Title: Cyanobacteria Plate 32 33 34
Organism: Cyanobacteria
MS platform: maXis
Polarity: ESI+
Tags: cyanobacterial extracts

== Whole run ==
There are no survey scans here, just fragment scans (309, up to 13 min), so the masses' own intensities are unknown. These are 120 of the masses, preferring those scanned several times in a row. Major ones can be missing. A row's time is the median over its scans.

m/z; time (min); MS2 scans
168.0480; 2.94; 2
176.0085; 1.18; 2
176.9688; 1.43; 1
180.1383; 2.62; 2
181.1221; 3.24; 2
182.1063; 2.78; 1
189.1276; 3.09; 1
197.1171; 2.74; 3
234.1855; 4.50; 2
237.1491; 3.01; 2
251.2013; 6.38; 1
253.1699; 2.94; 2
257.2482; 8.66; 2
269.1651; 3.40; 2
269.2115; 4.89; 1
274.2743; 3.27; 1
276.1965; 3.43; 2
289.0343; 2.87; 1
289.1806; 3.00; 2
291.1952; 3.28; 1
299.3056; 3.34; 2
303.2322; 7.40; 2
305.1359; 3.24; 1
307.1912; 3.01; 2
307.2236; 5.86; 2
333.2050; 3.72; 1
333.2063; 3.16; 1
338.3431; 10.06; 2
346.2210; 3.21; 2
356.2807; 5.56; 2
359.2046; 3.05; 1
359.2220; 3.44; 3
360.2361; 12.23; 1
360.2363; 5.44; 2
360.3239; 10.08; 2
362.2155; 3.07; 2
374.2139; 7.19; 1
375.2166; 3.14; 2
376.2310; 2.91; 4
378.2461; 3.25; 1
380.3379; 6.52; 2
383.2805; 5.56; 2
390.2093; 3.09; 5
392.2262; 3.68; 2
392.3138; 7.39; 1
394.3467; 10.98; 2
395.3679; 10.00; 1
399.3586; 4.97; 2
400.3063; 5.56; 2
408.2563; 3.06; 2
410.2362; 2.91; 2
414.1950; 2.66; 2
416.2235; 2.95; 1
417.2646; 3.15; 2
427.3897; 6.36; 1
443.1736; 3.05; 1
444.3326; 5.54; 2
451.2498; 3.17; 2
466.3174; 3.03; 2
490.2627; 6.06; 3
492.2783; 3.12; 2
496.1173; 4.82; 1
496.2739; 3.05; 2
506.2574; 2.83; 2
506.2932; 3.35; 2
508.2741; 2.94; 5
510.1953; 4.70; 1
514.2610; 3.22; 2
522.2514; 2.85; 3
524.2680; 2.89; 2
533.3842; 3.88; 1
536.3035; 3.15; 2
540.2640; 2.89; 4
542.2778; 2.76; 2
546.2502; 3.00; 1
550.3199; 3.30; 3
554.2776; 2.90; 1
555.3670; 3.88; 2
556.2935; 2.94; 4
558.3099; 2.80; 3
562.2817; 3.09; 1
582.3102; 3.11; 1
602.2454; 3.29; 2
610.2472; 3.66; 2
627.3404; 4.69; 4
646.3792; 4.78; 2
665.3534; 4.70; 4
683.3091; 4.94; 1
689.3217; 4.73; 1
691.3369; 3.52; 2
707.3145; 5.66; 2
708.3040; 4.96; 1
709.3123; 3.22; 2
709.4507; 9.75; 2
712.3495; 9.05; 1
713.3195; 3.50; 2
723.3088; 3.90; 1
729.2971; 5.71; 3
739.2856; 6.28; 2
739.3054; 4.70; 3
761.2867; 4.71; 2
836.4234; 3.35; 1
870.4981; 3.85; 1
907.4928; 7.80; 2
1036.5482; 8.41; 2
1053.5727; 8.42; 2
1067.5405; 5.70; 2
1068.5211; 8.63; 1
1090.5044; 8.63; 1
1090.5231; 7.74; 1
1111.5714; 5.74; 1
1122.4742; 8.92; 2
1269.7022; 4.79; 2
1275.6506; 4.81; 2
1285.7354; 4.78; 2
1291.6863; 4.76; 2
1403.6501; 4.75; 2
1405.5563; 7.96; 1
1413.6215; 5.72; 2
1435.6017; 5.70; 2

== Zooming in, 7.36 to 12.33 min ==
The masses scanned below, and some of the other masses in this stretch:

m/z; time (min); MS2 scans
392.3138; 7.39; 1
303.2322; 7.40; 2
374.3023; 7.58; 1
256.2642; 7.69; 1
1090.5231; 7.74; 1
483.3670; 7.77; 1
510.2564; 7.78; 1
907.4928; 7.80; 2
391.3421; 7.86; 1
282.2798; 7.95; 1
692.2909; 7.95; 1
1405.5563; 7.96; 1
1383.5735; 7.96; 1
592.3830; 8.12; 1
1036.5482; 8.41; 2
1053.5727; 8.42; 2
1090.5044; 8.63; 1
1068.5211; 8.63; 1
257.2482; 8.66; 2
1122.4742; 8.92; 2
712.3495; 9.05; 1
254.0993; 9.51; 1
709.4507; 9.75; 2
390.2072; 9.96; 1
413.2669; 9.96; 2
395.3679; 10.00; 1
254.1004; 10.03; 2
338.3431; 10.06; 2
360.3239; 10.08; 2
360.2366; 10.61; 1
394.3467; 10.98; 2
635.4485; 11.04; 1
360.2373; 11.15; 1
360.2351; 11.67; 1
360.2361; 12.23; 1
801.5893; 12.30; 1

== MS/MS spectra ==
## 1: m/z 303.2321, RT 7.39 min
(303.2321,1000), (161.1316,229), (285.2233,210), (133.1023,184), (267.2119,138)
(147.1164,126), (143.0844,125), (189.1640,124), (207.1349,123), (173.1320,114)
Probably FA 20:5, C20H30O2, as [M+H]+.

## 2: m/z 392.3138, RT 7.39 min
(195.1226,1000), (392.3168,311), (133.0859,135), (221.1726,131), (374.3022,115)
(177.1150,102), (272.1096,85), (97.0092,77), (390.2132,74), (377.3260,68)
Precursor loses H2O to 374.3022. Formula candidates: C19H42N3O5+ 0.34. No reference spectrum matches.

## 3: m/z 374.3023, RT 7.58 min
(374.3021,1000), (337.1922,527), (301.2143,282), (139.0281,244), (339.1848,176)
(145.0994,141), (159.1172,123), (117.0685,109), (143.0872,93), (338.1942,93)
Small ions: 159.1172 C12H15+. No formula scored well. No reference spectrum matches.

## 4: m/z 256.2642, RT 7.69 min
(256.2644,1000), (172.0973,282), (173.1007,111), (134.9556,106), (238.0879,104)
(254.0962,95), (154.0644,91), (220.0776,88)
Tentative composition C16H34NO+. A better scan would help confirm this.

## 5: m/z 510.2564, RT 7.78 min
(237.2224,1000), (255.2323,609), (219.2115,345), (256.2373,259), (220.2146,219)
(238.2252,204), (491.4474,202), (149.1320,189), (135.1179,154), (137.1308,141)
Small ions: 149.1320 C11H17+. No formula scored well. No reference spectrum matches.

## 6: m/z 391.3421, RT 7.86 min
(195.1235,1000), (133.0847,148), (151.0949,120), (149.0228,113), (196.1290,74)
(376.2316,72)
Tentatively 2-[2-[2-(2-tetradecoxyethoxy)ethoxy]ethoxy]ethanol, CCCCCCCCCCCCCCOCCOCCOCCOCCO or a related isomer (C22H46O5, [M+H]+). Class: Organooxygen compounds.
Peak formulas, by exact mass:
- 195.1235: C8H19O5+ loss of C14H28

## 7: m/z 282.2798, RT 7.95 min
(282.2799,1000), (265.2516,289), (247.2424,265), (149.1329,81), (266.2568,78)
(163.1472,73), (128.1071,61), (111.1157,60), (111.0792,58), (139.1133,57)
A weak lead: FA 18:1 amide, C18H35NO, [M+H]+.
Peak formulas, by exact mass:
- 282.2799: precursor
- 265.2516: C18H33O+ loss of NH3
- 247.2424: C18H31+ loss of H2O + NH3
- 149.1329: C11H17+
- 128.1071: C7H14NO+ loss of C11H22
- 111.1157: C8H15+ loss of C10H21NO

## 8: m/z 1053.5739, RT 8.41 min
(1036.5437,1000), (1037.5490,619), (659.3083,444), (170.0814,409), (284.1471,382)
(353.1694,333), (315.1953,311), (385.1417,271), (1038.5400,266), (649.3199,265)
Precursor loses NH3 to 1036.5437. No formula scored well. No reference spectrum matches.

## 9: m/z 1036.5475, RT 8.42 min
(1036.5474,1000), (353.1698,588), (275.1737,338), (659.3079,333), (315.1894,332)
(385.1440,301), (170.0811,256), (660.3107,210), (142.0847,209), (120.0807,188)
Small ions: 120.0807 C8H10N+. Often a marker: 120.0807 (phenylalanine immonium); isomers are possible. No formula scored well. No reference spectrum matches.

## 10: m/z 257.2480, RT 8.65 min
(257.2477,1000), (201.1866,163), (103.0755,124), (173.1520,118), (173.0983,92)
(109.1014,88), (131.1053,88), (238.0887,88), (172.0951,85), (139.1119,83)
Composition C16H33O2+; not identified further. A better scan would help confirm this.

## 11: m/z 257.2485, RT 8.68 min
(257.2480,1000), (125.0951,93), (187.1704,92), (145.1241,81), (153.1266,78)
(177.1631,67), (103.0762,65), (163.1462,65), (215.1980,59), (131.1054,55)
Composition C16H33O2+; not identified further.

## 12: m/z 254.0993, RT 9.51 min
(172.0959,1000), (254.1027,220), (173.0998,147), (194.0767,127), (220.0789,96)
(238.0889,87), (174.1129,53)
Precursor loses C2H4O2 to 194.0767. Small ions: 174.1129 C8H16NO3+. No formula scored well. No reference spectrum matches.

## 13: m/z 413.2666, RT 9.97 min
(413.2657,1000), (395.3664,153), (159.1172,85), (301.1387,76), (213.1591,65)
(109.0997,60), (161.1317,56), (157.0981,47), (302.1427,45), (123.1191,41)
Likely formula C24H38O4 ([M+Na]+, ion C24H38NaO4+).

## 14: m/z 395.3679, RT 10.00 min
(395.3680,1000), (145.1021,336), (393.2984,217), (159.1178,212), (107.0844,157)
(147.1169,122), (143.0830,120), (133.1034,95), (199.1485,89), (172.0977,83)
Tentative composition C29H47+.

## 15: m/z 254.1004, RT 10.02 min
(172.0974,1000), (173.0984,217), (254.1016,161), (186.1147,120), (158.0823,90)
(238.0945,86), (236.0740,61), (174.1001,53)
Likely formula C10H17NO5 ([M+Na]+, ion C10H17NNaO5+). A better scan would help confirm this.
Structure candidates for C10H17NO5 [M+Na]+, most likely first:
- 0.33 2-[acetyl(2-acetyloxyethyl)amino]ethyl acetate, CC(=O)OCCN(CCOC(C)=O)C(C)=O
- 0.67 none of these
Peak formulas, by exact mass:
- 254.1016: precursor
- 172.0974: C8H14NO3+ loss of C2H3NaO2

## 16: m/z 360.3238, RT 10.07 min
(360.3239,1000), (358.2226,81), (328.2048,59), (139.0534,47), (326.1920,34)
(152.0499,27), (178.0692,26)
Composition C22H43NNaO+; not identified further. This ion alone may not settle the call.

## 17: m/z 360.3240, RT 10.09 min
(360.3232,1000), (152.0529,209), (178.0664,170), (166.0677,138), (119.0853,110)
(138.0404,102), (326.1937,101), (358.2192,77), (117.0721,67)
Composition C22H43NNaO+; not identified further. This ion alone may not settle the call.

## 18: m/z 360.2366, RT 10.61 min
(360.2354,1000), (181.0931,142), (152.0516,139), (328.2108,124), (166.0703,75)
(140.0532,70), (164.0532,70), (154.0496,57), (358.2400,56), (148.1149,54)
Likely formula C22H33NOS ([M+H]+, ion C22H34NOS+).
Structure candidates for C22H33NOS [M+H]+, most likely first:
- 0.43 Curacin D, C=CCC(CCC=CC=CCCC=CC1CSC(C2CC2C)=N1)OC
- 0.12 C=CCC(CCC(C)=CC=CCCC=CC1CSC(C2CC2)=N1)OC
- 0.11 C=CCC(O)CCC(C)=CC=CCCC=CC1CSC(C2CC2C)=N1
- 0.34 none of these
Peak formulas, by exact mass:
- 360.2354: precursor
- 328.2108: C21H30NS+ loss of CH4O
- 181.0931: C10H15NS+•
- 164.0532: C9H10NS+ loss of C13H24O
- 148.1149: C7H18NS+
- 140.0532: C7H10NS+

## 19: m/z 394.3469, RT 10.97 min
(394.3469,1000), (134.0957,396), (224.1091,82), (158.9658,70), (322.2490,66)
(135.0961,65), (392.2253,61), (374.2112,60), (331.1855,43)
Composition C28H44N+; not identified further. A better scan would help confirm this.

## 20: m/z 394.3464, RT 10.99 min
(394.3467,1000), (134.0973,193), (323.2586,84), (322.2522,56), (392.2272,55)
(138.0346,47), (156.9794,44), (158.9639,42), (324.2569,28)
Likely formula C28H43N ([M+H]+, ion C28H44N+). Class: Benzene and substituted derivatives.
Peak formulas, by exact mass:
- 394.3467: precursor
- 323.2586: C23H33N+•
- 322.2522: C23H32N+ loss of C5H12
- 134.0973: C9H12N+

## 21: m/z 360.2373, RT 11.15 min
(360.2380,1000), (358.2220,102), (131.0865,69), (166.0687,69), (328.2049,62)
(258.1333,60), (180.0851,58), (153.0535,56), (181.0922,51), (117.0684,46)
Tentative composition C22H34NOS+. A better scan would help confirm this.

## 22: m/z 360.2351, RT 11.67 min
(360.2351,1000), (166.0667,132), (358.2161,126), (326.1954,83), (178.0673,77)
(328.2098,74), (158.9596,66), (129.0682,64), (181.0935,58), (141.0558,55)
Tentative composition C22H34NOS+. A better scan would help confirm this.

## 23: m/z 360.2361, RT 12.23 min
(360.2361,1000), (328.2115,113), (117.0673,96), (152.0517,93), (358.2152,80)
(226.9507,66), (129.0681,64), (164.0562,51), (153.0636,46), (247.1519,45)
Tentative composition C22H34NOS+. A better scan would help confirm this.

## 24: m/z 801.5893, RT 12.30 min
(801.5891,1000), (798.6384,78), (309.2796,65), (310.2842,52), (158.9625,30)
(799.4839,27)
Tentative composition C46H82NaO9+. This ion alone may not settle the call.

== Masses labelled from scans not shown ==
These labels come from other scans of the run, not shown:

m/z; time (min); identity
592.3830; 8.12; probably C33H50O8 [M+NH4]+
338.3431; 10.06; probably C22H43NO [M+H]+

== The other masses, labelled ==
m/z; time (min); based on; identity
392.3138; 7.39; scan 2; unassigned
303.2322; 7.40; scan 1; likely FA 20:5, C20H30O2 [M+H]+
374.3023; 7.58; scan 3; unassigned
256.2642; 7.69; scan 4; tentatively C16H34NO+
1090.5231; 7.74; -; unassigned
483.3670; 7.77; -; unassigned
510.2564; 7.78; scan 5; unassigned
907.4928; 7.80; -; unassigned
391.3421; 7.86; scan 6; tentatively 2-[2-[2-(2-tetradecoxyethoxy)ethoxy]ethoxy]ethanol or an isomer, C22H46O5 [M+H]+, usually a lab contaminant
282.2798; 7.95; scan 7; tentatively FA 18:1 amide, C18H35NO [M+H]+, usually a lab contaminant
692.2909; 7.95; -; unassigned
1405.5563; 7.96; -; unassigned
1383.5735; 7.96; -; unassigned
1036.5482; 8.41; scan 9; unassigned
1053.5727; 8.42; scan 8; unassigned
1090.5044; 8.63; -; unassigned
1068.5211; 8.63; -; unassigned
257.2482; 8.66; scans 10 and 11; probably C16H33O2+
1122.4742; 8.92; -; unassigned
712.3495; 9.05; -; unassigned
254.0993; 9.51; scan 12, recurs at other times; unassigned (perhaps background, or a peak's tail)
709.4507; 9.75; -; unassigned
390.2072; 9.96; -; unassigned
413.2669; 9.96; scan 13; probably C24H38O4 [M+Na]+
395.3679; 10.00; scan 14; tentatively C29H47+
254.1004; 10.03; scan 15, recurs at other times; probably C10H17NO5 [M+Na]+ (perhaps background, or a peak's tail)
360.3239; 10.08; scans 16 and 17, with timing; probably [M+Na]+ of the molecule that gives 338.3431 (C22H43NO)
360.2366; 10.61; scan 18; probably C22H33NOS [M+H]+
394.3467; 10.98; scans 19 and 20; probably C28H43N [M+H]+
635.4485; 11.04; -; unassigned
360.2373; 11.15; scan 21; tentatively C22H34NOS+
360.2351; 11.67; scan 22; tentatively C22H34NOS+
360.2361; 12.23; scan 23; tentatively C22H34NOS+
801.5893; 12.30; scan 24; tentatively C46H82NaO9+

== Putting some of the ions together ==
- At 10.06 min, 2 masses probably come from one molecule, C22H43NO: 338.3431 [M+H]+ and 360.3239 [M+Na]+.